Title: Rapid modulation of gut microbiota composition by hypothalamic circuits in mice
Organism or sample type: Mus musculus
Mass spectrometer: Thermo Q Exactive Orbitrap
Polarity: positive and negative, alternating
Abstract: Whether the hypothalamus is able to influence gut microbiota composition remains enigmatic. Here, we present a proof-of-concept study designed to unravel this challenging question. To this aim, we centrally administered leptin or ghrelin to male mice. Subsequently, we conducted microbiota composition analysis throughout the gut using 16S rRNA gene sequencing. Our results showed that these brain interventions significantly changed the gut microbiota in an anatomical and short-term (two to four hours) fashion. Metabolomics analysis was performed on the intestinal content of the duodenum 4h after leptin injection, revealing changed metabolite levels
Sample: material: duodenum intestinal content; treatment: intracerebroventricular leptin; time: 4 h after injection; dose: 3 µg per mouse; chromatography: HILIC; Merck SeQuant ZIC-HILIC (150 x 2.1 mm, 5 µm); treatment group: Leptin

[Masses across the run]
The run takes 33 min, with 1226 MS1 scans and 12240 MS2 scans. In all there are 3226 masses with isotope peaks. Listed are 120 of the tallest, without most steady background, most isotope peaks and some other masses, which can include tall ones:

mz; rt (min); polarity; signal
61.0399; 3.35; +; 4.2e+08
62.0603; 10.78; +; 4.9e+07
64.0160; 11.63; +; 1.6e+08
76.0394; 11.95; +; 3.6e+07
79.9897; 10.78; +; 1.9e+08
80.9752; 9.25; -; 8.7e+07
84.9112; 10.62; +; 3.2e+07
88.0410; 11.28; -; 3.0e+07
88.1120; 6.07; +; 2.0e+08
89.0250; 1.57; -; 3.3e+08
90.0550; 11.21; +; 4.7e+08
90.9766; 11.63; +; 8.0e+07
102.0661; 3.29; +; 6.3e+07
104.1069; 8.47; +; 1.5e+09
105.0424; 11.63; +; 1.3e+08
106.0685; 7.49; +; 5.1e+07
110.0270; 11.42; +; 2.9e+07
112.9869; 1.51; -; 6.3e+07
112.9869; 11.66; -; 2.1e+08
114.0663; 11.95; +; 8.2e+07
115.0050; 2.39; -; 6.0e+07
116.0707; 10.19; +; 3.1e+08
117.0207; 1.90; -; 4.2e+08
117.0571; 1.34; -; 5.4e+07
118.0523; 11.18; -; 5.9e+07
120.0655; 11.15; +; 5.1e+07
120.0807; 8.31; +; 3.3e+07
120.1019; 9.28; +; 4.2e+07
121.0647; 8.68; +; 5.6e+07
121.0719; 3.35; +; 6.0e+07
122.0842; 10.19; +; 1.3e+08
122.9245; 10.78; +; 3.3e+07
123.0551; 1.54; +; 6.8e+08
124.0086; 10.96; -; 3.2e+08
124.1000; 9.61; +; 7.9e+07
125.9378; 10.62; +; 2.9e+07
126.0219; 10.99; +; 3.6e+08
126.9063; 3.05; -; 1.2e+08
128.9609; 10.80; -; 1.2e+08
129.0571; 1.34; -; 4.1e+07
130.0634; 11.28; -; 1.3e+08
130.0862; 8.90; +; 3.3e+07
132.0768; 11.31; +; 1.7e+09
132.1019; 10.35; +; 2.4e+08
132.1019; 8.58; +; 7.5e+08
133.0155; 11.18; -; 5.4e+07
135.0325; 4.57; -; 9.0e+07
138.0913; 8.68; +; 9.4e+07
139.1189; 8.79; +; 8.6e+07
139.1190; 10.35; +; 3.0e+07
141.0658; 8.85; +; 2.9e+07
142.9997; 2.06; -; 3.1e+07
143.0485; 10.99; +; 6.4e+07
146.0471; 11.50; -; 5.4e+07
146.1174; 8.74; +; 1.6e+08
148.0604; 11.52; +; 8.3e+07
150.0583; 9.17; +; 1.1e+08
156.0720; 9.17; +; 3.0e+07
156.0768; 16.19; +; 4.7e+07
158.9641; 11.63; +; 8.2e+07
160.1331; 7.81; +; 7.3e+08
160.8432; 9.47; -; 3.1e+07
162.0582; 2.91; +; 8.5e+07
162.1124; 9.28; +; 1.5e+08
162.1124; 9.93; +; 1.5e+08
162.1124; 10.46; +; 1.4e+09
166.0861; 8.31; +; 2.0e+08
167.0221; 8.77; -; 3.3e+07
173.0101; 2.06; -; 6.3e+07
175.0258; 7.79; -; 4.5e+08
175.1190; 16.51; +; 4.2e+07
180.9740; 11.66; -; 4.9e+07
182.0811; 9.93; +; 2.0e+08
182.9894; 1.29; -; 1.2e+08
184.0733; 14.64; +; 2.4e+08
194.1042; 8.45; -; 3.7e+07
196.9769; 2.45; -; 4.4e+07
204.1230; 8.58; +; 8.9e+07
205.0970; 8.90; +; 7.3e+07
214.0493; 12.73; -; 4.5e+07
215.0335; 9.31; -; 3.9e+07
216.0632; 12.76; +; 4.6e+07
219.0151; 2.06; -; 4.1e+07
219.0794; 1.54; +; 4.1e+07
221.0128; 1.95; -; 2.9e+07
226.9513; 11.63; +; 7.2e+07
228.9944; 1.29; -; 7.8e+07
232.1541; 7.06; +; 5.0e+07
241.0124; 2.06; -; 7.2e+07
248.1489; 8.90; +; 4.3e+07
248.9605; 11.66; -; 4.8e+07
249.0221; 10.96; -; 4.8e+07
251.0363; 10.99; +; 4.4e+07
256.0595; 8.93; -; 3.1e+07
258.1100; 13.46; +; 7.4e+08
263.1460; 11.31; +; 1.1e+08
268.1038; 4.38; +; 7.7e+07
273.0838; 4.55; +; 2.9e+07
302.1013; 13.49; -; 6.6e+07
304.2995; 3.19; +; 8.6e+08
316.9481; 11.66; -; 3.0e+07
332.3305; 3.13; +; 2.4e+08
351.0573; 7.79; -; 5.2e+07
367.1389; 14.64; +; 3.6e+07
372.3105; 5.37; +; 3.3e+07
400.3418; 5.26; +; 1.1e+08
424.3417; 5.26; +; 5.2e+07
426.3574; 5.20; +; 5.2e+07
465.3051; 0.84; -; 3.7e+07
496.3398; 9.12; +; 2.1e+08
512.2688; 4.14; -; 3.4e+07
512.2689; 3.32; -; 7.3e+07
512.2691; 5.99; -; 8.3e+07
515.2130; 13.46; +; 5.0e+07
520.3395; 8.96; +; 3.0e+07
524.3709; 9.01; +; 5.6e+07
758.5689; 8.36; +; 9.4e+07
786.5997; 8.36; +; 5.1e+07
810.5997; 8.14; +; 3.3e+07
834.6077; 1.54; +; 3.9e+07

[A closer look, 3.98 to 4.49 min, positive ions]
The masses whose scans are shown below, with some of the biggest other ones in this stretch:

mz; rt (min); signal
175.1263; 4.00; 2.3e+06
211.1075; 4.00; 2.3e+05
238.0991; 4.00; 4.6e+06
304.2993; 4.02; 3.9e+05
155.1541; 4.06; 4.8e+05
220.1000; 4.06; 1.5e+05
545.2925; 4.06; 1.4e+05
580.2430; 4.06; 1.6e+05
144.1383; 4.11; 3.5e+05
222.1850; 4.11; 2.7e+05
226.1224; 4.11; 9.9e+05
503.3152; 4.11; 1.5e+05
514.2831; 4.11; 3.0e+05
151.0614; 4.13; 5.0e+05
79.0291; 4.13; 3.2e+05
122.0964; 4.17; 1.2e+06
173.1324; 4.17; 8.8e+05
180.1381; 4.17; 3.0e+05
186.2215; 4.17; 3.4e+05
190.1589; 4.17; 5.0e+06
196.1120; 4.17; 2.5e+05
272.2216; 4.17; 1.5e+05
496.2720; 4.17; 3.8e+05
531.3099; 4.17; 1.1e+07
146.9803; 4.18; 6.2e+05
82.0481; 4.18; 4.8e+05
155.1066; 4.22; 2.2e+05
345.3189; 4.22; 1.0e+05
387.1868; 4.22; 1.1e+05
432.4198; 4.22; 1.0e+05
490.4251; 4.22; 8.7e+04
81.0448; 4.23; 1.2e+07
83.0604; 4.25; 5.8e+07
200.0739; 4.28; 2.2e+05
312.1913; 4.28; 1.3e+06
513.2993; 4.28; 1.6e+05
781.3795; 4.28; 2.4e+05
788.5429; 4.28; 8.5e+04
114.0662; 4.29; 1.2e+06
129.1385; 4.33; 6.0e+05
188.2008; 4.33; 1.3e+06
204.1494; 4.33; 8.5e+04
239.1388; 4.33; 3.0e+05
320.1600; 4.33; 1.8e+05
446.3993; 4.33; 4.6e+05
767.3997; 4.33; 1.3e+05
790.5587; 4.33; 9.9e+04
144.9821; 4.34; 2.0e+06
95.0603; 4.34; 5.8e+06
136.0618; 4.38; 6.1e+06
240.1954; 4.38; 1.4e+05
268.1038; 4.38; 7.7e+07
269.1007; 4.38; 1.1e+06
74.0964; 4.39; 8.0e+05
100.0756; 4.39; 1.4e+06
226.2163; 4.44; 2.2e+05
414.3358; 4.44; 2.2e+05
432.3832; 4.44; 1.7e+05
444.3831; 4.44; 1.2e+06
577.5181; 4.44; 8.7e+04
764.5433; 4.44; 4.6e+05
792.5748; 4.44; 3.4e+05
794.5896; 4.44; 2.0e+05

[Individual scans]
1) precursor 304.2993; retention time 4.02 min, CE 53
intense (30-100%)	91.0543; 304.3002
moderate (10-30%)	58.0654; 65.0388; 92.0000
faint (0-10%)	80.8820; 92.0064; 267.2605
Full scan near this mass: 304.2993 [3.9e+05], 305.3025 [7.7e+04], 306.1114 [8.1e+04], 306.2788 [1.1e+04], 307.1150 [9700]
Likely Benzododecinium, CCCCCCCCCCCC[N+](C)(C)Cc1ccccc1 or a close isomer (C21H38N, [M]+). Likely class: Benzene and substituted derivatives.
Peak formulas, by exact mass: 58.0654 = C3H8N+; 65.0388 = C5H5+; 91.0543 = C7H7+; 304.3002 = C21H38N+ (precursor)
Candidates for C21H38N [M]+, with the chance of each: Benzododecinium, CCCCCCCCCCCC[N+](C)(C)Cc1ccccc1 (0.44); other (0.56)

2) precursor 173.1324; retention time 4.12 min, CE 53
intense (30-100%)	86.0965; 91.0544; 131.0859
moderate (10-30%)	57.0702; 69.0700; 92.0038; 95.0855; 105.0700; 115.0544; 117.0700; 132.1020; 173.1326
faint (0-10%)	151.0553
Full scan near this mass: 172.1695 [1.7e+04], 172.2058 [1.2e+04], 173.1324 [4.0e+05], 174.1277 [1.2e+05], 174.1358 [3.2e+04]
Mass differences fit C3H6 to 131.0859, C4H8 to 117.0700, C5H8 to 105.0700, C6H6 to 95.0855. Small ions: 131.0859 C10H11+, 117.0700 C9H9+, 115.0544 C9H7+, 105.0700 C8H9+, 95.0855 C7H11+, 91.0544 C7H7+, 69.0700 C5H9+. Commonly read as 91.0544 (benzyl or tropylium), though other structures fit.

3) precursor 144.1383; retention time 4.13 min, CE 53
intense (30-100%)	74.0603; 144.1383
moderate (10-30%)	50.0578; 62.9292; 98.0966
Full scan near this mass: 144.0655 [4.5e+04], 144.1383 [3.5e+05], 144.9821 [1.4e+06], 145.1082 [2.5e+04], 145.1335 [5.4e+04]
Composition C8H18NO+; not identified further.
Peak formulas, by exact mass: 74.0603 = C3H8NO+ (loss of C5H10); 98.0966 = C6H12N+ (loss of C2H6O); 144.1383 = C8H18NO+ (precursor)

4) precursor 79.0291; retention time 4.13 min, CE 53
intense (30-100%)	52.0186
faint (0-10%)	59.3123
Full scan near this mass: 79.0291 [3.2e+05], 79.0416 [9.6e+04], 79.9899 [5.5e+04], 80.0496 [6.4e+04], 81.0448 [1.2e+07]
C4H3N2+; most likely C4H2N2 as [M+H]+. No structure assigned. This scan alone may not settle the call.
Peak formulas, by exact mass: 52.0186 = C3H2N+ (loss of HCN)

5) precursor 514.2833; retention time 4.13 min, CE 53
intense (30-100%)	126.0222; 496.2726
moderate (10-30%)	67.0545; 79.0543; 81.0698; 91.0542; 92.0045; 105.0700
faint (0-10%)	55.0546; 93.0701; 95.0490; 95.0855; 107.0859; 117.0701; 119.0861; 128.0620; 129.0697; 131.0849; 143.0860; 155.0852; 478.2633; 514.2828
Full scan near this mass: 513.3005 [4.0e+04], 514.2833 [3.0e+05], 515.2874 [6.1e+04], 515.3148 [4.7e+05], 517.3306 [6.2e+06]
Best ion formula, uncertain: C26H44NO7S+. Likely class: Steroids and steroid derivatives.
Peak formulas, by exact mass: 55.0546 = C4H7+; 67.0545 = C5H7+; 79.0543 = C6H7+; 81.0698 = C6H9+; 91.0542 = C7H7+; 93.0701 = C7H9+; 95.0490 = C6H7O+; 95.0855 = C7H11+; 105.0700 = C8H9+; 107.0859 = C8H11+; 117.0701 = C9H9+; 119.0861 = C9H11+; 126.0222 = C2H8NO3S+; 129.0697 = C10H9+; 131.0849 = C10H11+; 143.0860 = C11H11+; 155.0852 = C12H11+; 478.2633 = C26H40NO5S+ (loss of 2 H2O); 496.2726 = C26H42NO6S+ (loss of H2O); 514.2828 = C26H44NO7S+ (precursor)

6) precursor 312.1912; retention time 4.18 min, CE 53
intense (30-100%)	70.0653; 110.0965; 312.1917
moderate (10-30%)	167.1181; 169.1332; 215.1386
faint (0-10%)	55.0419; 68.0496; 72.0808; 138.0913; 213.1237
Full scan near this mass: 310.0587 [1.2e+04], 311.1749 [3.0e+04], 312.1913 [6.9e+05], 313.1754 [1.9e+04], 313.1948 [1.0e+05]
Best ion formula, uncertain: C15H26N3O4+.
Peak formulas, by exact mass: 68.0496 = C4H6N+; 70.0653 = C4H8N+; 110.0965 = C7H12N+; 167.1181 = C9H15N2O+ (loss of C6H11NO3); 169.1332 = C9H17N2O+ (loss of C6H9NO3); 215.1386 = C10H19N2O3+ (loss of C5H7NO); 312.1917 = C15H26N3O4+ (precursor)
Candidates for C15H25N3O4 [M+H]+, with the chance of each: Pro-Pro-Val, CC(C)C(NC(=O)C1CCCN1C(=O)C1CCCN1)C(=O)O (0.21); other (0.79)

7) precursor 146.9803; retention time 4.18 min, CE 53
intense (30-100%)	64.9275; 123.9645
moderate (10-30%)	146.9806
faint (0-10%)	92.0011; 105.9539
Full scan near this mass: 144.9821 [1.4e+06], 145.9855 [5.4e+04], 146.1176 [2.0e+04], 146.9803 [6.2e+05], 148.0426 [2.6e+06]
Likely inorganic or metal-containing ion.

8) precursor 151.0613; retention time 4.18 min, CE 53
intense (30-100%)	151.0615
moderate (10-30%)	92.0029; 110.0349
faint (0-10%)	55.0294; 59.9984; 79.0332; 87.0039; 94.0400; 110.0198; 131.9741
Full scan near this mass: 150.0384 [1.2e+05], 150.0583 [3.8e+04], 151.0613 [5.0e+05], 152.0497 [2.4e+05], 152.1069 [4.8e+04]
Composition C6H7N4O+; not identified further. This scan alone may not settle the call.

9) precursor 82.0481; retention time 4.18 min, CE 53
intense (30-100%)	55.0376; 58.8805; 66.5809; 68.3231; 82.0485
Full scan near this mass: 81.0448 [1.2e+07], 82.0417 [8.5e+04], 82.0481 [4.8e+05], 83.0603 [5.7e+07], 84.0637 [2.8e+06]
Composition C4H5N2+; not identified further. The selected precursor is its M+1 isotope peak.

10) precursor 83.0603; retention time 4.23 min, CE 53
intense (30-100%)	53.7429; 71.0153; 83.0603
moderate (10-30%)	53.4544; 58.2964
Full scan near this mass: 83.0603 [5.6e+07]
Composition C4H7N2+; not identified further. This scan alone may not settle the call. Some main peaks are unassigned, so the spectrum may be mixed.

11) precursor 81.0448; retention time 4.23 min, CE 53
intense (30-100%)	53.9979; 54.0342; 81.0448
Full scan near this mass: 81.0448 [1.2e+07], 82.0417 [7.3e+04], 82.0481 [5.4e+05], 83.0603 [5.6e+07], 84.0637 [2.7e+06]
C4H5N2+; most likely C4H4N2 as [M+H]+. No structure assigned.
Peak formulas, by exact mass: 54.0342 = C3H4N+ (loss of HCN); 81.0448 = C4H5N2+ (precursor)
Candidates for C4H4N2 [M+H]+, with the chance of each: Pyrimidine, c1cncnc1 (0.29); Pyridazine, c1ccnnc1 (0.07); Pyrazine, c1cnccn1 (0.07); other (0.57)

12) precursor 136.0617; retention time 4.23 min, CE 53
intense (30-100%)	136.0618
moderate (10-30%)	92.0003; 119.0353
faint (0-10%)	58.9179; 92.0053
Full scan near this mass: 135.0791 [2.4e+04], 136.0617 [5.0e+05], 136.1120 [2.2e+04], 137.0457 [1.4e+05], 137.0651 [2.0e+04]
Composition C5H6N5+; not identified further. May be an in-source fragment.

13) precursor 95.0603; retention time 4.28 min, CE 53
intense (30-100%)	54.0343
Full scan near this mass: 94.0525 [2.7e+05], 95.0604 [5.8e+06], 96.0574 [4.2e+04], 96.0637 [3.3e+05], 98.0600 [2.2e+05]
Composition C5H7N2+; not identified further.
Peak formulas, by exact mass: 54.0343 = C3H4N+ (loss of C2H3N)

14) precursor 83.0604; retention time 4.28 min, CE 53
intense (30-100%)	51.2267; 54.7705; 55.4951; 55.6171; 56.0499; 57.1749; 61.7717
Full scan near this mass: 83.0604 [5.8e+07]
Composition C4H7N2+; not identified further. This scan alone may not settle the call. Some main peaks are unassigned, so the spectrum may be mixed.

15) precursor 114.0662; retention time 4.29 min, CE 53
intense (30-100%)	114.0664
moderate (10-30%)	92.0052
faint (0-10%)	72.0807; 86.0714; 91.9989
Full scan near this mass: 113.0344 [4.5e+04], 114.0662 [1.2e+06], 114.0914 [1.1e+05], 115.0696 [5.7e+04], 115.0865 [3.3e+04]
Best ion formula, uncertain: C4H8N3O+.

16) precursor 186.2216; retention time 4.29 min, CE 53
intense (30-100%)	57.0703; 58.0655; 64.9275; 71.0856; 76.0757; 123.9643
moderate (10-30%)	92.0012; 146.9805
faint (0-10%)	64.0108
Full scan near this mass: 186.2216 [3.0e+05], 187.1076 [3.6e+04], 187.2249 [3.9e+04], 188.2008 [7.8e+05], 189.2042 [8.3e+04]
Composition C12H28N+; not identified further. Some main peaks are unassigned, so the spectrum may be mixed.

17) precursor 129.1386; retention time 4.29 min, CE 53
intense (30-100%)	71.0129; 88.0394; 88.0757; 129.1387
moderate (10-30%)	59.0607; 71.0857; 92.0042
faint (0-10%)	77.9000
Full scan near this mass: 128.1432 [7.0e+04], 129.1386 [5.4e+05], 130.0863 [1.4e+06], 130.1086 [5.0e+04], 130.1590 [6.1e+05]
Small ions: 71.0857 C5H11+, 59.0607 C2H7N2+.

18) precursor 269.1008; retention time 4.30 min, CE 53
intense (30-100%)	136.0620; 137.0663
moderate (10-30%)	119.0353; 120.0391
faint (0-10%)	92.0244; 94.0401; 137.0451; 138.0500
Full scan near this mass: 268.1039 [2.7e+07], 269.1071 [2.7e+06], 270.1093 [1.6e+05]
Small ions: 136.0620 C5H6N5+, 119.0353 C5H3N4+. Commonly read as 136.0620 (protonated adenine), though other structures fit. The spectrum may be mixed.

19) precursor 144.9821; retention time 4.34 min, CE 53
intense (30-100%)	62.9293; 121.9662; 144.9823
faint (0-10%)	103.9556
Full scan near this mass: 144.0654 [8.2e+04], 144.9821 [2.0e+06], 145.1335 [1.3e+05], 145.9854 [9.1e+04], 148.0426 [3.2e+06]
Likely inorganic or metal-containing ion.

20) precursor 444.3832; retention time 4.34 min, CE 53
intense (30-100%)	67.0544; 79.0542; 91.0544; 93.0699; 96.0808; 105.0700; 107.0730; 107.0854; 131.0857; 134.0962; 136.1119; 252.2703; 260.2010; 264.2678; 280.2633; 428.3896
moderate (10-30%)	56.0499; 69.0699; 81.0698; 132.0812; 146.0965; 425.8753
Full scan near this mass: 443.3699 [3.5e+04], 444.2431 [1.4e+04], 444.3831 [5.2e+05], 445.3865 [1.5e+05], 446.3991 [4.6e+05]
Best ion formula, uncertain: C29H50NO2+. This scan alone may not settle the call.
Peak formulas, by exact mass: 56.0499 = C3H6N+; 67.0544 = C5H7+; 69.0699 = C5H9+; 79.0542 = C6H7+; 81.0698 = C6H9+; 91.0544 = C7H7+; 93.0699 = C7H9+; 96.0808 = C6H10N+; 105.0700 = C8H9+; 107.0730 = C7H9N+•; 107.0854 = C8H11+; 131.0857 = C10H11+; 132.0812 = C9H10N+; 134.0962 = C9H12N+; 136.1119 = C9H14N+; 146.0965 = C10H12N+; 260.2010 = C17H26NO+ (loss of C12H24O); 280.2633 = C18H34NO+ (loss of C11H16O)

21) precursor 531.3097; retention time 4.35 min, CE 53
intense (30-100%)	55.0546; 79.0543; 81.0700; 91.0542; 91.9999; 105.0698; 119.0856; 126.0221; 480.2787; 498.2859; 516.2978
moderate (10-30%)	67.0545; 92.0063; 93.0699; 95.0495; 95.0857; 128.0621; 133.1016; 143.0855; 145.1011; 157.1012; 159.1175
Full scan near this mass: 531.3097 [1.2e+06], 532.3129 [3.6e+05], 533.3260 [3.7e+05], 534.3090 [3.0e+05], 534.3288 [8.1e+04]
Small ions: 159.1175 C12H15+, 157.1012 C12H13+, 145.1011 C11H13+, 143.0855 C11H11+, 133.1016 C10H13+, 119.0856 C9H11+, 105.0698 C8H9+, 95.0857 C7H11+, 95.0495 C6H7O+, 93.0699 C7H9+, 91.0542 C7H7+, 81.0700 C6H9+, 79.0543 C6H7+, 67.0545 C5H7+, 55.0546 C4H7+. Commonly read as 91.0542 (benzyl or tropylium), though other structures fit.

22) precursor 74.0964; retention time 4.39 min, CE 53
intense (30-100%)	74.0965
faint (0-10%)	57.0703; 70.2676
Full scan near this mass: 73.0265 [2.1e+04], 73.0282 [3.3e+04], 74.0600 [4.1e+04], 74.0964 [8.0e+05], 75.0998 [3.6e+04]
Composition C4H12N+; not identified further. Likely class: Organonitrogen compounds. This scan alone may not settle the call.
Peak formulas, by exact mass: 57.0703 = C4H9+ (loss of NH3); 74.0965 = C4H12N+ (precursor)

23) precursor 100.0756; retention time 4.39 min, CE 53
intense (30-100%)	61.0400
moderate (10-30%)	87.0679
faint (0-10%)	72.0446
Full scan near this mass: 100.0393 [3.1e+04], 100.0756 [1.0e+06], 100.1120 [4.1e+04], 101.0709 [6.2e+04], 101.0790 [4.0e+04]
Best ion formula, uncertain: C5H10NO+. Some main peaks are unassigned, so the spectrum may be mixed.

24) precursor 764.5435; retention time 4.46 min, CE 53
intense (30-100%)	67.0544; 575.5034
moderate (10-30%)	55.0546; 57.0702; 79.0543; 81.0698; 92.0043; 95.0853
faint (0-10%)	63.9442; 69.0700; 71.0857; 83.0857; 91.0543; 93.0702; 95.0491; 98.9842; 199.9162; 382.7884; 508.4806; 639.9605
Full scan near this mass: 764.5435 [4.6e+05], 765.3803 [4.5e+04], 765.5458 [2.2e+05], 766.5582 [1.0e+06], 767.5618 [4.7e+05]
Lipid: PG 34:2 (C40H75O10P, [M+NH4]+).
Peak formulas, by exact mass: 55.0546 = C4H7+; 57.0702 = C4H9+; 67.0544 = C5H7+; 69.0700 = C5H9+; 71.0857 = C5H11+; 79.0543 = C6H7+; 81.0698 = C6H9+; 91.0543 = C7H7+; 95.0491 = C6H7O+; 95.0853 = C7H11+; 98.9842 = H4O4P+; 575.5034 = C37H67O4+

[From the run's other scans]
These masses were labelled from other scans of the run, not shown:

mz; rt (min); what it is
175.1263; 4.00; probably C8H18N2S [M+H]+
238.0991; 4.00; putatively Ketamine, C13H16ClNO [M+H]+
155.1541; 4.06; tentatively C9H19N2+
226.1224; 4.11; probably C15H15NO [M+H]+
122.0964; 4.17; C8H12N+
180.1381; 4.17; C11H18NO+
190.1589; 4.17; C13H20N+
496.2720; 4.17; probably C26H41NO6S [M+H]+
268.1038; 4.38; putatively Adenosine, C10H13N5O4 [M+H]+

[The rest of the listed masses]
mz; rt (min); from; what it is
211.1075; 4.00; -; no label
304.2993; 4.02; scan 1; likely Benzododecinium or an isomer, C21H38N [M]+, usually a lab contaminant
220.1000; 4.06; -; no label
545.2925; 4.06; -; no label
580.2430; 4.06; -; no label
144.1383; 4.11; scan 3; C8H18NO+
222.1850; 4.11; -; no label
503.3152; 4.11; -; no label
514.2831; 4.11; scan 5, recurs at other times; tentatively C26H44NO7S+ (perhaps background, or a peak's tail)
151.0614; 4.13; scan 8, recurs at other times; probably C6H7N4O+ (perhaps background, or a peak's tail)
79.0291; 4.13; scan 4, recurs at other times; probably C4H2N2 [M+H]+ (perhaps background, or a peak's tail)
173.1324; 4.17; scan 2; no label
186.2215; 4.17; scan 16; probably C12H28N+ (the spectrum may be mixed)
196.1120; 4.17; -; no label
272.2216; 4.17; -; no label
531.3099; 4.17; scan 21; no label
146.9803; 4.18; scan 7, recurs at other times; probably an inorganic or metal-containing ion (perhaps background, or a peak's tail)
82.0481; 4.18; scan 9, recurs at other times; perhaps an isotope peak of C4H5N2+ (perhaps background, or a peak's tail)
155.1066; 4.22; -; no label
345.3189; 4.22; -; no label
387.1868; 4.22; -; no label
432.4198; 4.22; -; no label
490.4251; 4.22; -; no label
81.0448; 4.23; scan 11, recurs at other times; probably C4H4N2 [M+H]+ (perhaps background, or a peak's tail)
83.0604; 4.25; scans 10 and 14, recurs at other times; probably C4H7N2+ (the spectrum may be mixed) (perhaps background, or a peak's tail)
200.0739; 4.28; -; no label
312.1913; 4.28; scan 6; tentatively C15H26N3O4+
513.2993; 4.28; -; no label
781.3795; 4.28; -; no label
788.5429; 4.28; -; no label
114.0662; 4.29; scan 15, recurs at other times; tentatively C4H8N3O+ (perhaps background, or a peak's tail)
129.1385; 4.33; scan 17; no label
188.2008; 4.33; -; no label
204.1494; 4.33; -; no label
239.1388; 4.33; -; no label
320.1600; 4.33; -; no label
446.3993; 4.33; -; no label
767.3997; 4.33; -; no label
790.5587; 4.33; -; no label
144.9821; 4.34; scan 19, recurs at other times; probably an inorganic or metal-containing ion (perhaps background, or a peak's tail)
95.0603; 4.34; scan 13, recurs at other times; C5H7N2+ (perhaps background, or a peak's tail)
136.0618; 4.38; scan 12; probably C5H6N5+
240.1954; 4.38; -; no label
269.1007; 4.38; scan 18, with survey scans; probably an isotope peak of 268.1038
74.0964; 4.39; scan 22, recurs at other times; probably C4H12N+ (perhaps background, or a peak's tail)
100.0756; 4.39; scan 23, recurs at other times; tentatively C5H10NO+ (the spectrum may be mixed) (perhaps background, or a peak's tail)
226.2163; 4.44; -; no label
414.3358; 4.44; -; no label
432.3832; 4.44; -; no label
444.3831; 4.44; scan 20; tentatively C29H50NO2+
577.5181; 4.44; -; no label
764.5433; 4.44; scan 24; PG 34:2 or its isomer BMP, C40H75O10P [M+NH4]+
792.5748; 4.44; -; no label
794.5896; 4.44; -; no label